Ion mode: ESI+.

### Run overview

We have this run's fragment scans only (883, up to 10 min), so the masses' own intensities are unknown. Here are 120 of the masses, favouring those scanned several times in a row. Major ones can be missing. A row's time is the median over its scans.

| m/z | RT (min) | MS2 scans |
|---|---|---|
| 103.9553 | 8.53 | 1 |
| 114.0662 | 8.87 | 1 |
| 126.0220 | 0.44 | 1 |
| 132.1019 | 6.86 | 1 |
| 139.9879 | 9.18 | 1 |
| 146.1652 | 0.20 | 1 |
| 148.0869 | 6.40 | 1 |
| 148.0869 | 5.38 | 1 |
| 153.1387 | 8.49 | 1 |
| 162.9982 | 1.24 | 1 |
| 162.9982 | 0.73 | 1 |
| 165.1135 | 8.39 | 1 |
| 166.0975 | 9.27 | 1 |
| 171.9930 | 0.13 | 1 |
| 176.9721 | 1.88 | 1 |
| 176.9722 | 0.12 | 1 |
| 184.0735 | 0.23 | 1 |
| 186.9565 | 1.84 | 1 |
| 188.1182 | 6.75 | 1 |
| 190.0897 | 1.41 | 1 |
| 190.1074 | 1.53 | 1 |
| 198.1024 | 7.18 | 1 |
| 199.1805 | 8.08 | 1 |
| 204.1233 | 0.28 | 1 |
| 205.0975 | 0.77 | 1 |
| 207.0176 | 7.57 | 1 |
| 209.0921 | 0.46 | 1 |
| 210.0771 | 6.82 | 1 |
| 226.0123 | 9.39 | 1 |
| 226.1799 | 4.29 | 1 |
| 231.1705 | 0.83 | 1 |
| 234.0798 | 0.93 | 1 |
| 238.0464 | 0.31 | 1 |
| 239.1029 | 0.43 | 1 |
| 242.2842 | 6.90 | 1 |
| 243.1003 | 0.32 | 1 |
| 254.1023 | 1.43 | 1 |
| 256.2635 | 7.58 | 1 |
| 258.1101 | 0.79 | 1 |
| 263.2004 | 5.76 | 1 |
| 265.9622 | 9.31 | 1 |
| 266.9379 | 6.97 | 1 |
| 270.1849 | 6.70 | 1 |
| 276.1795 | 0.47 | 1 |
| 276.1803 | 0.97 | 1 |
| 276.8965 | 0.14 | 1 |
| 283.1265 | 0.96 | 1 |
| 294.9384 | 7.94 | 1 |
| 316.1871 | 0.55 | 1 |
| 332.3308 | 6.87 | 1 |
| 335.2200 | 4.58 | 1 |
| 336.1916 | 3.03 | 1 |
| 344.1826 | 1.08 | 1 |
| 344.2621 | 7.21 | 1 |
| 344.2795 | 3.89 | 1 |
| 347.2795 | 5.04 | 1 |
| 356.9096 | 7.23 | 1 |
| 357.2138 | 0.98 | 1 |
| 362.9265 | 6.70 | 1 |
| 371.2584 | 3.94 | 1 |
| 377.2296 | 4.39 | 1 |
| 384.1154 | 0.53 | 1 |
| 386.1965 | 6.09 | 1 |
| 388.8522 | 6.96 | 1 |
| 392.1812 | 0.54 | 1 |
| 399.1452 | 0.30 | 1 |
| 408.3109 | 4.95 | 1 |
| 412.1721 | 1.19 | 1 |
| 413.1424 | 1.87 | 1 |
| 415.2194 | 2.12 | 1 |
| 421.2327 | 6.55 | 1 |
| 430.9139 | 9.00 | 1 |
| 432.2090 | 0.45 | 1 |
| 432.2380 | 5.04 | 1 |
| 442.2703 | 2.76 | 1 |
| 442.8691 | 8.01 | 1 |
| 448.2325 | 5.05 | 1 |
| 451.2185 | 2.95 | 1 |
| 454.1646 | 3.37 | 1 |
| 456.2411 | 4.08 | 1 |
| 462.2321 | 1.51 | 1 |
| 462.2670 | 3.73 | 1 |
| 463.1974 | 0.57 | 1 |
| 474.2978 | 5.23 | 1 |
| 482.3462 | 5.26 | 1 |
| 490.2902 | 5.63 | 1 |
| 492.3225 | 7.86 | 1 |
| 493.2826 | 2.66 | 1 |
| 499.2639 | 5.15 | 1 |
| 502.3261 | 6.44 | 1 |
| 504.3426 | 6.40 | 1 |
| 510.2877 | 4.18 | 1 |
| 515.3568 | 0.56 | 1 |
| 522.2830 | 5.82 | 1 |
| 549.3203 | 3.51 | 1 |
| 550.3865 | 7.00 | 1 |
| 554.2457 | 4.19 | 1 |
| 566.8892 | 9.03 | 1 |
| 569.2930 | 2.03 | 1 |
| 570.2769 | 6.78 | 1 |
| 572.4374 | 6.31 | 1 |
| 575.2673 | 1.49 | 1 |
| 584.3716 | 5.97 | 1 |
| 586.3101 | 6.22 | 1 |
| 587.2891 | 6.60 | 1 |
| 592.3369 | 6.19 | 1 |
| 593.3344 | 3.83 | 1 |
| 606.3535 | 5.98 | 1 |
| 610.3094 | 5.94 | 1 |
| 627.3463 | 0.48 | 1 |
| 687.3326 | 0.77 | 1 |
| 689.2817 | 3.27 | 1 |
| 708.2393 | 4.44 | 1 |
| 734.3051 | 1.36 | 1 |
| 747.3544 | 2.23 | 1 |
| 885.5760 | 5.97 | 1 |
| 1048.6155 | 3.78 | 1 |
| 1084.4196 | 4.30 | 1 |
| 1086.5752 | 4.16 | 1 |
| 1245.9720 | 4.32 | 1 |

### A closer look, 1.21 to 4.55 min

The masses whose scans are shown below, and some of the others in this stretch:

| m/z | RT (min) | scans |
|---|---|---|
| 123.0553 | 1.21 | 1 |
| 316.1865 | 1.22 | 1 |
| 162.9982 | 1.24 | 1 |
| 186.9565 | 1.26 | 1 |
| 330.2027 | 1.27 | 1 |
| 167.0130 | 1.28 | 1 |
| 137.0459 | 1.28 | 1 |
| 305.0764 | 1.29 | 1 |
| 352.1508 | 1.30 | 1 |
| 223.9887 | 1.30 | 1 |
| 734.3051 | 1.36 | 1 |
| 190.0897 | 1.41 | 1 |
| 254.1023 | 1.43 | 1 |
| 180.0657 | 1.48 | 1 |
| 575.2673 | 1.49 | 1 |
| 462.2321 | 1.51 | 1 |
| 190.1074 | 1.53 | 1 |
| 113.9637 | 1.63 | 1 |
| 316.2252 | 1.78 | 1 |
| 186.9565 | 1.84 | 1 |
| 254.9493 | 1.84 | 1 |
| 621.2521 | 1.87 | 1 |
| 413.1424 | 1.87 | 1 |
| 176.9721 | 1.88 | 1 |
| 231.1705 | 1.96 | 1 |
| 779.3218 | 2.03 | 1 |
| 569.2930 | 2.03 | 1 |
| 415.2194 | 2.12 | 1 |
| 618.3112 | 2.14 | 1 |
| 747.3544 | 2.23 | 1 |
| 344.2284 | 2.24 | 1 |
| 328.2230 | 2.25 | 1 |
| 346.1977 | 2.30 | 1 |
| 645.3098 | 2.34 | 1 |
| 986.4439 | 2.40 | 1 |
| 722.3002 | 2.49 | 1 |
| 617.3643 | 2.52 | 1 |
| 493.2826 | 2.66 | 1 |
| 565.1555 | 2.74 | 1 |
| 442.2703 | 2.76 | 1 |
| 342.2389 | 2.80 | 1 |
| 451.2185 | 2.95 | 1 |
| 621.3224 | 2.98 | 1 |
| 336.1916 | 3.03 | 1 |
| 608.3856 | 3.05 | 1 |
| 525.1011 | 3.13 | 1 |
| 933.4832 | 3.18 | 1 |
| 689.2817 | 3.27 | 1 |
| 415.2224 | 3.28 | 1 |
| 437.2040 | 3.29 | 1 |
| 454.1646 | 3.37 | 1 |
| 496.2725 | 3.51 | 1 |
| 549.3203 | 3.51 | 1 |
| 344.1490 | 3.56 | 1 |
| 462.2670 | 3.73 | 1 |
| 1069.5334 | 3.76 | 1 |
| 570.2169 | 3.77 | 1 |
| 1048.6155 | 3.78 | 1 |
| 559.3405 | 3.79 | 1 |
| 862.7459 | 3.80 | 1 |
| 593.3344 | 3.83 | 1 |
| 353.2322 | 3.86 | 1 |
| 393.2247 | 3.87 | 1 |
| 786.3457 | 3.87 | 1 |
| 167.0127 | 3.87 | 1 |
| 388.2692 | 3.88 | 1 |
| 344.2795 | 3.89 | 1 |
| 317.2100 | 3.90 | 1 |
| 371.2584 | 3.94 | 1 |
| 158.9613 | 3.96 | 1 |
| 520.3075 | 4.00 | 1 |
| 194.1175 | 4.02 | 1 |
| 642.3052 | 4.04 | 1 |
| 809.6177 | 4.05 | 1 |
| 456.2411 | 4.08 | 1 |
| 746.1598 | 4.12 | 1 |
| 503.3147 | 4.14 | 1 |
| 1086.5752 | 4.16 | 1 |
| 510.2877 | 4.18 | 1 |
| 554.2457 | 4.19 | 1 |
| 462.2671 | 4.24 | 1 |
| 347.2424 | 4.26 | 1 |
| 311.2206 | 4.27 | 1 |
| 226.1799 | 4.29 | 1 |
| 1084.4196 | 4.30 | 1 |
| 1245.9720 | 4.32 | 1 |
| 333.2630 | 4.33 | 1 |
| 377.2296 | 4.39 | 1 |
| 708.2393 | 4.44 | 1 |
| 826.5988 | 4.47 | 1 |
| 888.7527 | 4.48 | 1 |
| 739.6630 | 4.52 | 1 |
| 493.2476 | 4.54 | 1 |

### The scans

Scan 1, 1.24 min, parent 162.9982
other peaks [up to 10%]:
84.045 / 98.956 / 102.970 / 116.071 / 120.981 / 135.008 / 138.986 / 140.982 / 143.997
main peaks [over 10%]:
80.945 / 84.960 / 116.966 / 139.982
Likely inorganic or metal-containing ion. Estimated probability 0.80.

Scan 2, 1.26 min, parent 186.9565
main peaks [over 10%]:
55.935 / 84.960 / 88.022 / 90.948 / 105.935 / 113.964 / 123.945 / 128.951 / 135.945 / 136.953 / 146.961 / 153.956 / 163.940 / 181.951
Likely inorganic or metal-containing ion. Estimated probability 0.80.

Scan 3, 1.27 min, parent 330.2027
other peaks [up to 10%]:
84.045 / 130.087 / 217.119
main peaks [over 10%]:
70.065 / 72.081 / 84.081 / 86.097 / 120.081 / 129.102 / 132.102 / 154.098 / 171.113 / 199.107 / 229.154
C15H28N3O5+; most likely C15H27N3O5 as [M+H]+. No structure assigned. Estimated probability 0.97. Likely class: Carboxylic acids and derivatives.
Possible structures for C15H27N3O5 [M+H]+ (probability):
0.18 Thr-Ile-Pro, CCC(C)C(NC(=O)C(N)C(C)O)C(=O)N1CCCC1C(=O)O
0.04 Thr-Pro-Ile, CCC(C)C(NC(=O)C1CCCN1C(=O)C(N)C(C)O)C(=O)O
0.78 none of these

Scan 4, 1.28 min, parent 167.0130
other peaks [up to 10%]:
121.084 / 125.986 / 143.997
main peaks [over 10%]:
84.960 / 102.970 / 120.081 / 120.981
Likely calcium adduct ion: CaC5H7N2O2+. Estimated probability 0.86.

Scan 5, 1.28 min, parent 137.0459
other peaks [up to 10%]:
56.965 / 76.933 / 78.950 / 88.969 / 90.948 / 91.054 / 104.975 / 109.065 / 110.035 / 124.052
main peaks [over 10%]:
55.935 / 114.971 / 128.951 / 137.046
Tentative composition C5H5N4O+. The call may need more than this one scan.

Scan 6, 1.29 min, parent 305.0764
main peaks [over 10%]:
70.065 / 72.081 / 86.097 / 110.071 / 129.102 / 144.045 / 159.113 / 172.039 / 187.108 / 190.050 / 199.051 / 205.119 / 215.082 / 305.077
C14H13N2O6+; most likely C14H12N2O6 as [M+H]+. No structure assigned. A better scan would help confirm this. Estimated probability 0.79.
Possible structures for C14H12N2O6 [M+H]+ (probability):
0.08 2-(2-oxo-1,2-dihydroquinoline-4-carboxamido)succinic acid, O=C(O)CC(NC(=O)c1cc(O)nc2ccccc12)C(=O)O
0.07 N#CC(=Cc1ccc(O)cc1)C(=O)NC(CC(=O)O)C(=O)O (in silico)
0.85 none of these

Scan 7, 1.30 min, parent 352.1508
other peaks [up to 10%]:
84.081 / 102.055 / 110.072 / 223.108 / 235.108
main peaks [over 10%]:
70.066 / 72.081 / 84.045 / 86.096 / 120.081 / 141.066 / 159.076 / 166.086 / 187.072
Tentatively Ala-Asp-Phe, CC(N)C(=O)NC(CC(=O)O)C(=O)NC(Cc1ccccc1)C(=O)O or a related isomer (C16H21N3O6, [M+H]+). Estimated probability 0.65.

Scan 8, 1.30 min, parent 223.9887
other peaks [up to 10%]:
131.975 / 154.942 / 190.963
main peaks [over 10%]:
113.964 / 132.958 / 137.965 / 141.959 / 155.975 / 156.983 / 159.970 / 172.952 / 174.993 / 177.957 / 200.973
Likely inorganic or metal-containing ion. Estimated probability 0.80.

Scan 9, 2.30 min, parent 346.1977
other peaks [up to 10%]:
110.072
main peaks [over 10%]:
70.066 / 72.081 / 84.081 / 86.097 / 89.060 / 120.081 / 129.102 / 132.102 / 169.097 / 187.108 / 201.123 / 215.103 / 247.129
Tentatively Leu-Asp-Val, CC(C)CC(N)C(=O)NC(CC(=O)O)C(=O)NC(C(=O)O)C(C)C or a related isomer (C15H27N3O6, [M+H]+). Estimated probability 0.50.

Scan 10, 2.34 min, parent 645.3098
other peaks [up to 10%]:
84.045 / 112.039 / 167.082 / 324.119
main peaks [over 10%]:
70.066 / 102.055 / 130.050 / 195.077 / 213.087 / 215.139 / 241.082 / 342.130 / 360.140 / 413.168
C27H45N6O12+; most likely C27H44N6O12 as [M+H]+. No structure assigned. Estimated probability 0.90.

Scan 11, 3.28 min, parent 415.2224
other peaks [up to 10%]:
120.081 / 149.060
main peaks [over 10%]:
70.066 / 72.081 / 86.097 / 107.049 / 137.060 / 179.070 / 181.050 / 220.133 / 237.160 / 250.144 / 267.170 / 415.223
C23H31N2O5+; most likely C23H30N2O5 as [M+H]+. No structure assigned. Estimated probability 0.99.
Possible structures for C23H30N2O5 [M+H]+ (probability):
0.21 COc1cc(CCC(=O)NCCCCNC(=O)CCc2ccc(O)cc2)ccc1O (in silico)
0.79 none of these

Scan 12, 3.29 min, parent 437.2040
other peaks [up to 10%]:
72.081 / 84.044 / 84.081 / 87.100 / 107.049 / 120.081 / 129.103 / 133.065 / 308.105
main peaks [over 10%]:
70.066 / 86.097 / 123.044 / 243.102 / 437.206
Appears at about the same time as scan 11, and together they fit one molecule, C23H30N2O5, as [M+H]+ there and [M+Na]+ here. The ion is then C23H30N2NaO5+.

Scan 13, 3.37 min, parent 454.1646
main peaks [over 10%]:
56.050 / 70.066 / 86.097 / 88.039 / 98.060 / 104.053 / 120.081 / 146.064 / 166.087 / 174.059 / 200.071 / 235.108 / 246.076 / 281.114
C20H28N3O7S+; most likely C20H27N3O7S as [M+H]+. No structure assigned. Estimated probability 0.99. Likely class: Polypeptides.
Possible structures for C20H27N3O7S [M+H]+ (probability):
0.23 CSCCC(NC(C)=O)C(=O)NC(CC(=O)O)C(=O)NC(Cc1ccccc1)C(=O)O (in silico)
0.77 none of these

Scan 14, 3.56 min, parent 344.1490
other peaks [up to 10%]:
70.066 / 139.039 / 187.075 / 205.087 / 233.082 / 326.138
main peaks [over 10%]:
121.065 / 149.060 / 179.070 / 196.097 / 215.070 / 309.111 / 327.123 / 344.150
Ion formula C19H22NO5+; adduct and structure open. Estimated probability 0.99.

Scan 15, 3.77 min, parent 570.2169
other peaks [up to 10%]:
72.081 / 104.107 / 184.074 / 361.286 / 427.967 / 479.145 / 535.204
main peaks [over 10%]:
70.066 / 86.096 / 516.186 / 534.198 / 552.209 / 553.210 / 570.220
Formula only (level 4): C26H35NO13, [M+H]+.

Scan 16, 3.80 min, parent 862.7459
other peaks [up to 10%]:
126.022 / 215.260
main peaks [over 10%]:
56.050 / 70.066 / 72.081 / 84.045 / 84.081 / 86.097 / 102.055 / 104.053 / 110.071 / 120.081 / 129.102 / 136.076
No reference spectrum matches. Formula: undetermined. Small ions: 129.102 C6H13N2O+, 86.097 C5H12N+, 84.081 C5H10N+, 72.081 C4H10N+, 70.066 C4H8N+. Possible markers: 86.097 (leucine or isoleucine immonium), 84.081 (lysine or pipecolate immonium), 70.066 (proline immonium).

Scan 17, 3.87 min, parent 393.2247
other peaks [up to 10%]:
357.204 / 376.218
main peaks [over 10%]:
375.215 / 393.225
[M+Na]+ of C20H34O6; best candidate, uncertain: 6-keto-PGF1a, CCCCCC(O)C=CC1C(O)CC(O)C1CC(=O)CCCCC(=O)O. Estimated probability 0.65. Likely class: Fatty Acyls.
Possible structures for C20H34O6 [M+Na]+ (probability):
0.65 6-keto-PGF1a, CCCCCC(O)C=CC1C(O)CC(O)C1CC(=O)CCCCC(=O)O
0.12 TXB2, CCCCCC(O)C=CC1OC(O)CC(O)C1CC=CCCCC(=O)O
0.06 19R-Hydroxy-PGE1, CC(O)CCCC(O)C=CC1C(O)CC(=O)C1CCCCCCC(=O)O
0.17 none of these

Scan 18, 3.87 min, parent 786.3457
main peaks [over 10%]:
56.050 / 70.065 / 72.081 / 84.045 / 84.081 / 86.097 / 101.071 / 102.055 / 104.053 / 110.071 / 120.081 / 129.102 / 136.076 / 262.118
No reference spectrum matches. Formula: undetermined. Small ions: 129.102 C6H13N2O+, 120.081 C8H10N+, 86.097 C5H12N+, 84.045 C4H6NO+, 72.081 C4H10N+. Possible markers: 120.081 (phenylalanine immonium), 86.097 (leucine or isoleucine immonium), 84.045 (glutamate or glutamine fragment).

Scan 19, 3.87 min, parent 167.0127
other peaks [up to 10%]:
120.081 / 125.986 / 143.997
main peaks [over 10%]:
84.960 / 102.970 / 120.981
Likely inorganic or metal-containing ion. Estimated probability 0.80.

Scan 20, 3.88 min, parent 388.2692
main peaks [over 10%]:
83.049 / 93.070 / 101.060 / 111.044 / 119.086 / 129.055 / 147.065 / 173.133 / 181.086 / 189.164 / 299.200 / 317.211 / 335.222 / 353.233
Appears at about the same time as scan 17, and the two masses fit one molecule, C20H34O6, as [M+Na]+ there and [M+NH4]+ here. [M+NH4]+ of C20H34O6; best candidate, uncertain: 6-keto-PGF1a, CCCCCC(O)C=CC1C(O)CC(O)C1CC(=O)CCCCC(=O)O. Estimated probability 0.60. Likely class: Fatty Acyls.
Possible structures for C20H34O6 [M+NH4]+ (probability):
0.60 6-keto-PGF1a, CCCCCC(O)C=CC1C(O)CC(O)C1CC(=O)CCCCC(=O)O
0.05 CCCCCC(O)C=CC1C(O)CC2OC(C(O)CCCC(=O)O)CC21
0.04 CCCCCC=CCC(O)C=CC(O)C1CC(O)C(CCCC(=O)O)O1
0.31 none of these

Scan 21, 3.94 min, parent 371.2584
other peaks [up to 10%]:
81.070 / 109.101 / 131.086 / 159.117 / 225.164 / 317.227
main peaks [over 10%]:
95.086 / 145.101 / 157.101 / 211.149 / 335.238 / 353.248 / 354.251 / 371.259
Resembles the [M+H-H2O]+ spectrum of 12-Ketolithocholic acid (CC(CCC(=O)O)C1CCC2C3CCC4CC(O)CCC4(C)C3CC(=O)C12C, m/z 373.2737); the precursor differs by -H2. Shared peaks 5, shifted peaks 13. Ion formula C24H35O3+. The link is tentative.

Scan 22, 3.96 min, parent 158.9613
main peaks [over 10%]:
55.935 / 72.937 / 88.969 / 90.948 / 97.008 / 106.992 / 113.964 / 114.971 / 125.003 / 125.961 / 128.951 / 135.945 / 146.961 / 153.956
Likely salt cluster ion. Estimated probability 0.80.

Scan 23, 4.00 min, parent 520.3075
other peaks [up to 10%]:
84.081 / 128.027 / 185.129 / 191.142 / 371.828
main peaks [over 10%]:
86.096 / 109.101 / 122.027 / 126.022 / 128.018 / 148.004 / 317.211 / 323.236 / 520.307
C27H47NNaO5S+; most likely C27H47NO5S as [M+Na]+. No structure assigned. A better scan would help confirm this. Estimated probability 0.75.
Possible structures for C27H47NO5S [M+Na]+ (probability):
0.06 CC1CCC2(C)C(C1)CC(O)C1C2CCC2(C)C(C(C)CCC(=O)NCCS(=O)(=O)O)CCC12
0.05 CC(CCC(=O)NCCS(=O)(=O)O)C1CCC2C1(C)CCC1C3(C)CCCCC3CC(O)C12C
0.05 COC1CCC2(C)C(CCC3C2CCC2(C)C(C(C)CCC(=O)NCCS(=O)(=O)O)CCC32)C1 (in silico)
0.03 CC(CCCC(=O)NCCS(=O)(=O)O)C1CCC2C3CCC4CC(O)CCC4(C)C3CCC12C (in silico)
0.03 CC(CC(C)C1CCC2C3CCC4CC(O)CCC4(C)C3CCC12C)C(=O)NCCS(=O)(=O)O
0.78 none of these

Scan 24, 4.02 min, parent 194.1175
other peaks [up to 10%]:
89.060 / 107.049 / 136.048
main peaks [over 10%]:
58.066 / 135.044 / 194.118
[M]+ of C11H16NO2; best candidate, uncertain: (4-carboxyphenyl)methyl-trimethylazanium, C[N+](C)(C)Cc1ccc(C(=O)O)cc1. Estimated probability 0.58.
Possible structures for C11H16NO2 [M]+ (probability):
0.58 (4-carboxyphenyl)methyl-trimethylazanium, C[N+](C)(C)Cc1ccc(C(=O)O)cc1
0.06 (3-carboxyphenyl)methyl-trimethylazanium, C[N+](C)(C)Cc1cccc(C(=O)O)c1
0.36 none of these

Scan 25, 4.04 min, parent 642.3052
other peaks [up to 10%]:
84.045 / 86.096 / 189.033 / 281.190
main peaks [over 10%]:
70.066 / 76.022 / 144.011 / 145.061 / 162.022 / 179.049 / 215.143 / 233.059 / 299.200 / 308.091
C30H48N3O10S+; most likely C30H47N3O10S as [M+H]+. No structure assigned. Estimated probability 0.97. Likely class: Carboxylic acids and derivatives.
Possible structures for C30H47N3O10S [M+H]+ (probability):
0.28 prostaglandin J2-S-(S)-glutathione, CCCCCC(O)C=CC1C(=O)CC(SCC(NC(=O)CCC(N)C(=O)O)C(=O)NCC(=O)O)C1CC=CCCCC(=O)O
0.20 prostaglandin A2-S-(R)-glutathione, CCCCCC(O)C=CC1C(SCC(NC(=O)CCC(N)C(=O)O)C(=O)NCC(=O)O)CC(=O)C1CC=CCCCC(=O)O
0.52 none of these

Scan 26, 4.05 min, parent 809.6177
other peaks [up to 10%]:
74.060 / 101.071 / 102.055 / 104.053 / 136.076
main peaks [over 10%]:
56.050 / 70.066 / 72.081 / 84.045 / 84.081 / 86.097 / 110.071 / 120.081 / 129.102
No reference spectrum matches. Formula: undetermined. Small ions: 129.102 C6H13N2O+, 86.097 C5H12N+, 84.081 C5H10N+, 72.081 C4H10N+, 70.066 C4H8N+. Possible markers: 86.097 (leucine or isoleucine immonium), 84.081 (lysine or pipecolate immonium), 70.066 (proline immonium).

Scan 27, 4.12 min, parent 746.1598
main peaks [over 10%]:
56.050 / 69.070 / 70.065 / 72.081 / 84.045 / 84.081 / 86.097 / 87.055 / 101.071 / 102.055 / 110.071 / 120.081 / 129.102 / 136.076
Ion C22H40N3O21S2+; neutral C22H39N3O21S2, RDBE 5; structure open.

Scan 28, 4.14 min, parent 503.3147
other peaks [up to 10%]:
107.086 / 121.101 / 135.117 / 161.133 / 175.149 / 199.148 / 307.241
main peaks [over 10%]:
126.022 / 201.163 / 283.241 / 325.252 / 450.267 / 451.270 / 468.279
[M+NH4]+ of C25H43NO6S: CC(CC(=O)NCCS(=O)(=O)O)C1CCC2C3C(O)CC4CC(O)CCC4(C)C3CCC12C, or an isomer much like it. Estimated probability 0.91.
Possible structures for C25H43NO6S [M+NH4]+ (probability):
0.41 CC(CC(=O)NCCS(=O)(=O)O)C1CCC2C3C(O)CC4CC(O)CCC4(C)C3CCC12C
0.12 CC(CC(=O)NCCS(=O)(=O)O)C1CCC2C1C(C)CC1C2C(O)CC2CC(O)CCC21C
0.06 CC12CCC(O)CC1CCC1C2CC(O)C2(C)C(CCCC(=O)NCCS(=O)(=O)O)CCC12
0.41 none of these

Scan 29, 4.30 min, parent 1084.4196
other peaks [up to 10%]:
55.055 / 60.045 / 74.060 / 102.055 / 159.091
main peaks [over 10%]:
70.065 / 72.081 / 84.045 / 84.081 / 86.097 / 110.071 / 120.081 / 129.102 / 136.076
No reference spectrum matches. Formula: undetermined. Small ions: 120.081 C8H10N+, 86.097 C5H12N+, 84.081 C5H10N+, 72.081 C4H10N+, 70.065 C4H8N+. Possible markers: 120.081 (phenylalanine immonium), 86.097 (leucine or isoleucine immonium), 84.081 (lysine or pipecolate immonium).

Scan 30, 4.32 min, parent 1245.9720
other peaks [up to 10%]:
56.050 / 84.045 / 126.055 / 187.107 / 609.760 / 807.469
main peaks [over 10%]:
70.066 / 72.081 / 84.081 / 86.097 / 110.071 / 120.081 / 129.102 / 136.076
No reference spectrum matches. Formula: undetermined. Small ions: 120.081 C8H10N+, 110.071 C5H8N3+, 86.097 C5H12N+, 72.081 C4H10N+, 70.066 C4H8N+. Possible markers: 120.081 (phenylalanine immonium), 110.071 (histidine immonium), 86.097 (leucine or isoleucine immonium).

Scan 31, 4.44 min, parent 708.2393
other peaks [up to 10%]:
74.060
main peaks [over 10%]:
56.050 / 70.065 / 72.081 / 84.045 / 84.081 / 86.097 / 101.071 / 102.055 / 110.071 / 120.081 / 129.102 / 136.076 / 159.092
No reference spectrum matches. Ranked ion formulas (unconfirmed): C35H38N3O13+ 0.10. Small ions: 129.102 C6H13N2O+, 86.097 C5H12N+, 84.081 C5H10N+, 72.081 C4H10N+, 70.065 C4H8N+. Possible markers: 86.097 (leucine or isoleucine immonium), 84.081 (lysine or pipecolate immonium), 70.065 (proline immonium).

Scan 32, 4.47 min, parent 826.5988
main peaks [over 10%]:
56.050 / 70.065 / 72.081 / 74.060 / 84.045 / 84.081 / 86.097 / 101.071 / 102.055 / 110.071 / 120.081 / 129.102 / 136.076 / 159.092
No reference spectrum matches. Formula: undetermined. Small ions: 86.097 C5H12N+, 84.081 C5H10N+, 84.045 C4H6NO+, 72.081 C4H10N+, 70.065 C4H8N+. Possible markers: 86.097 (leucine or isoleucine immonium), 84.081 (lysine or pipecolate immonium), 84.045 (glutamate or glutamine fragment).

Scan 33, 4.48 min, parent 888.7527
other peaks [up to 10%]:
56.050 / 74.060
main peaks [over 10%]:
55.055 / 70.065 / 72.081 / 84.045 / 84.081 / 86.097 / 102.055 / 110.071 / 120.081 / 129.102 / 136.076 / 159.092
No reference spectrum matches. Formula: undetermined. Small ions: 129.102 C6H13N2O+, 86.097 C5H12N+, 84.081 C5H10N+, 72.081 C4H10N+, 70.065 C4H8N+. Possible markers: 86.097 (leucine or isoleucine immonium), 84.081 (lysine or pipecolate immonium), 70.065 (proline immonium).

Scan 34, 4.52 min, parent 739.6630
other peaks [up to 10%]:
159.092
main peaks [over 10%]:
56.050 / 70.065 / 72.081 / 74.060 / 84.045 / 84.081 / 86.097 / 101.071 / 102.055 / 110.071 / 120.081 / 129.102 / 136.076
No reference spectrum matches. Formula: undetermined. Small ions: 110.071 C5H8N3+, 86.097 C5H12N+, 84.081 C5H10N+, 84.045 C4H6NO+, 70.065 C4H8N+. Possible markers: 110.071 (histidine immonium), 86.097 (leucine or isoleucine immonium), 84.081 (lysine or pipecolate immonium).

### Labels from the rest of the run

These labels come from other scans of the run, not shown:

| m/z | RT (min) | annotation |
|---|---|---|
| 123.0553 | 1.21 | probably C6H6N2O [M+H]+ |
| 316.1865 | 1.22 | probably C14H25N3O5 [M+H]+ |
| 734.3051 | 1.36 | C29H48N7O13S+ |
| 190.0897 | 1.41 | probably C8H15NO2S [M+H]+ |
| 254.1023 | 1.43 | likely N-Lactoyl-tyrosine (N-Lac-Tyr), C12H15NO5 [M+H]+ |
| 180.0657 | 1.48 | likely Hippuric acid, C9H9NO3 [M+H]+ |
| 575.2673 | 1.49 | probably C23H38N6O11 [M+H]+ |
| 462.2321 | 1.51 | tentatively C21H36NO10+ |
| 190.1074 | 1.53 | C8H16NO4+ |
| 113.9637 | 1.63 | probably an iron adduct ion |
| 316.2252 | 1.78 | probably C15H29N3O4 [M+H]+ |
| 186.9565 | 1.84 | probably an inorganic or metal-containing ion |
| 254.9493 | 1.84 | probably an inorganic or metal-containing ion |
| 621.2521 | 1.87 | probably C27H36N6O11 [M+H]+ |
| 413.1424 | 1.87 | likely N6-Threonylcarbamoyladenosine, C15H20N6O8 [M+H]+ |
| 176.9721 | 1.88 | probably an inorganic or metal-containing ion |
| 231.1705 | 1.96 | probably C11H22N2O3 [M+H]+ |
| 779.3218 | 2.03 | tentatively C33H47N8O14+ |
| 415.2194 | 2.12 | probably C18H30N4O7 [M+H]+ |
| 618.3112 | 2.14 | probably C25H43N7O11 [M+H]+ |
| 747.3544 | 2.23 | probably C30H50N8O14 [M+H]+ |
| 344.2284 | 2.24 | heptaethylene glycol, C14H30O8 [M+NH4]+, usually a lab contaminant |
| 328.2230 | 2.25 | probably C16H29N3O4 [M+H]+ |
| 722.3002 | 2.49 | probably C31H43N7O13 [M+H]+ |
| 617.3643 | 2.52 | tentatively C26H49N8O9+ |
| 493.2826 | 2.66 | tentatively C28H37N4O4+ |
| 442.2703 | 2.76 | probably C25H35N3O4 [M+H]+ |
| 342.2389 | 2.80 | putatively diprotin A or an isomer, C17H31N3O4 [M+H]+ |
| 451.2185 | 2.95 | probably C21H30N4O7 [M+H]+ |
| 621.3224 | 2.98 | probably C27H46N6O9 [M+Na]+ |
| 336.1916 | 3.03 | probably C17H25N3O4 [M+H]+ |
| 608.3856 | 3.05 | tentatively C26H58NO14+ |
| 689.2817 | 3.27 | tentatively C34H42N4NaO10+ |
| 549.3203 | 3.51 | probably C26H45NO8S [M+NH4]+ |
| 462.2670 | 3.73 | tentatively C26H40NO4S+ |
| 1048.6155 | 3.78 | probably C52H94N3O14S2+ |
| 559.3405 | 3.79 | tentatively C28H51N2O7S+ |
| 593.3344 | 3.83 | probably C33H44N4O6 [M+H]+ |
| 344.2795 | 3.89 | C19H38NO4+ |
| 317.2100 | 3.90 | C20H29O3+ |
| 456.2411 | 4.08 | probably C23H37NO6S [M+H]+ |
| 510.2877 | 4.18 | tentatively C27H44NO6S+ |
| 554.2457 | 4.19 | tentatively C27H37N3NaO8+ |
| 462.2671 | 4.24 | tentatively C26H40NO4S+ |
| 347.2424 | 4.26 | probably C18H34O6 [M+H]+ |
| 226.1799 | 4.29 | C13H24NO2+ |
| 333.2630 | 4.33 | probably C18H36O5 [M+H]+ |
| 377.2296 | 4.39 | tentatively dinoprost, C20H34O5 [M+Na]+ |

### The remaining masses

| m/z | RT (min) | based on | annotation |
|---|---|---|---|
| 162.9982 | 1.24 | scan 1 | probably an inorganic or metal-containing ion |
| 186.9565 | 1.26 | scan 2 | probably an inorganic or metal-containing ion |
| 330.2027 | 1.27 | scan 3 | probably C15H27N3O5 [M+H]+ |
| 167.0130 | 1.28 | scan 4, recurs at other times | probably a calcium adduct ion (perhaps background, or a peak's tail) |
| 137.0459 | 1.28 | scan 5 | tentatively C5H5N4O+ |
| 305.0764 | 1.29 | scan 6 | probably C14H12N2O6 [M+H]+ |
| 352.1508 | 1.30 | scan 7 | tentatively Ala-Asp-Phe or an isomer, C16H21N3O6 [M+H]+ |
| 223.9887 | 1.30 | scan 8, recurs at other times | probably an inorganic or metal-containing ion (perhaps background, or a peak's tail) |
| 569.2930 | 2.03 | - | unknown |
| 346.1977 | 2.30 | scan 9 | tentatively Leu-Asp-Val or an isomer, C15H27N3O6 [M+H]+ |
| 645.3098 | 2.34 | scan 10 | probably C27H44N6O12 [M+H]+ |
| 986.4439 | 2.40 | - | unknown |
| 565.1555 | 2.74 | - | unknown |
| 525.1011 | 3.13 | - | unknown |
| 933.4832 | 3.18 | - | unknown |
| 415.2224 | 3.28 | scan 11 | probably C23H30N2O5 [M+H]+ |
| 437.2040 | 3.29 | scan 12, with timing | probably [M+Na]+ of the molecule that gives 415.2224 (C23H30N2O5) |
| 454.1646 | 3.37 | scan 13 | probably C20H27N3O7S [M+H]+ |
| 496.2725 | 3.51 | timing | probably [M+H-2H2O]+ of the molecule that gives 549.3203 (C26H45NO8S) |
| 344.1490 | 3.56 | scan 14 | C19H22NO5+ |
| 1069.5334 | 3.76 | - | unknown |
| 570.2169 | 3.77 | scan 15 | probably C26H35NO13 [M+H]+ |
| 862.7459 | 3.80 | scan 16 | unknown |
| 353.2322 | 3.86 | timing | probably [M+H-H2O]+ of the molecule that gives 388.2692 (tentatively 6-keto-PGF1a) |
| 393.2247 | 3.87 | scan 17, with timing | probably [M+Na]+ of the molecule that gives 388.2692 (tentatively 6-keto-PGF1a) |
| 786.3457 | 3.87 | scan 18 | unknown |
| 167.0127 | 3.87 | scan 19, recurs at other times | probably an inorganic or metal-containing ion (perhaps background, or a peak's tail) |
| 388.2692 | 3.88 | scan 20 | tentatively 6-keto-PGF1a, C20H34O6 [M+NH4]+ |
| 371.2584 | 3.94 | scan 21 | C24H35O3+ |
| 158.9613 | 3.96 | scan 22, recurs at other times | probably a salt cluster ion (perhaps background, or a peak's tail) |
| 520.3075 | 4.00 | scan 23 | probably C27H47NO5S [M+Na]+ |
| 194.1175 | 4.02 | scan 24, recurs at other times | tentatively (4-carboxyphenyl)methyl-trimethylazanium, C11H16NO2 [M]+, usually a lab contaminant (perhaps background, or a peak's tail) |
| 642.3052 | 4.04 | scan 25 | probably C30H47N3O10S [M+H]+ |
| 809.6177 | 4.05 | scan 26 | unknown |
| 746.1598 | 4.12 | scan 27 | C22H40N3O21S2+ |
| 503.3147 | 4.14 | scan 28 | CC(CC(=O)NCCS(=O)(=O)O)C1CCC2C3C(O)CC4CC(O)CCC4(C)C3CCC12C or an isomer, C25H43NO6S [M+NH4]+ |
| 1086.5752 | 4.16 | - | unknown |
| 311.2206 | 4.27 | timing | probably [M+H-2H2O]+ of the molecule that gives 347.2424 (C18H34O6) |
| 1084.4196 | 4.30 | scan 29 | unknown |
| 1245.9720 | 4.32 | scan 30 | unknown |
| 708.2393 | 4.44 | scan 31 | unknown |
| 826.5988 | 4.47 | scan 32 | unknown |
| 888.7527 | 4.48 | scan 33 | unknown |
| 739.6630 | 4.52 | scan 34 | unknown |
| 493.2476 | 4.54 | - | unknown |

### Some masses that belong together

- At 3.28 min, 2 masses probably come from one molecule, C23H30N2O5: 415.2224 [M+H]+ and 437.2040 [M+Na]+.
- At 3.51 min, 2 masses probably come from one molecule, C26H45NO8S: 549.3203 [M+NH4]+ and 496.2725 [M+H-2H2O]+.
- At 3.88 min, 3 masses probably come from one molecule, tentatively 6-keto-PGF1a (C20H34O6): 388.2692 [M+NH4]+, 393.2247 [M+Na]+ and 353.2322 [M+H-H2O]+.
- At 4.26 min, 2 masses probably come from one molecule, C18H34O6: 347.2424 [M+H]+ and 311.2206 [M+H-2H2O]+.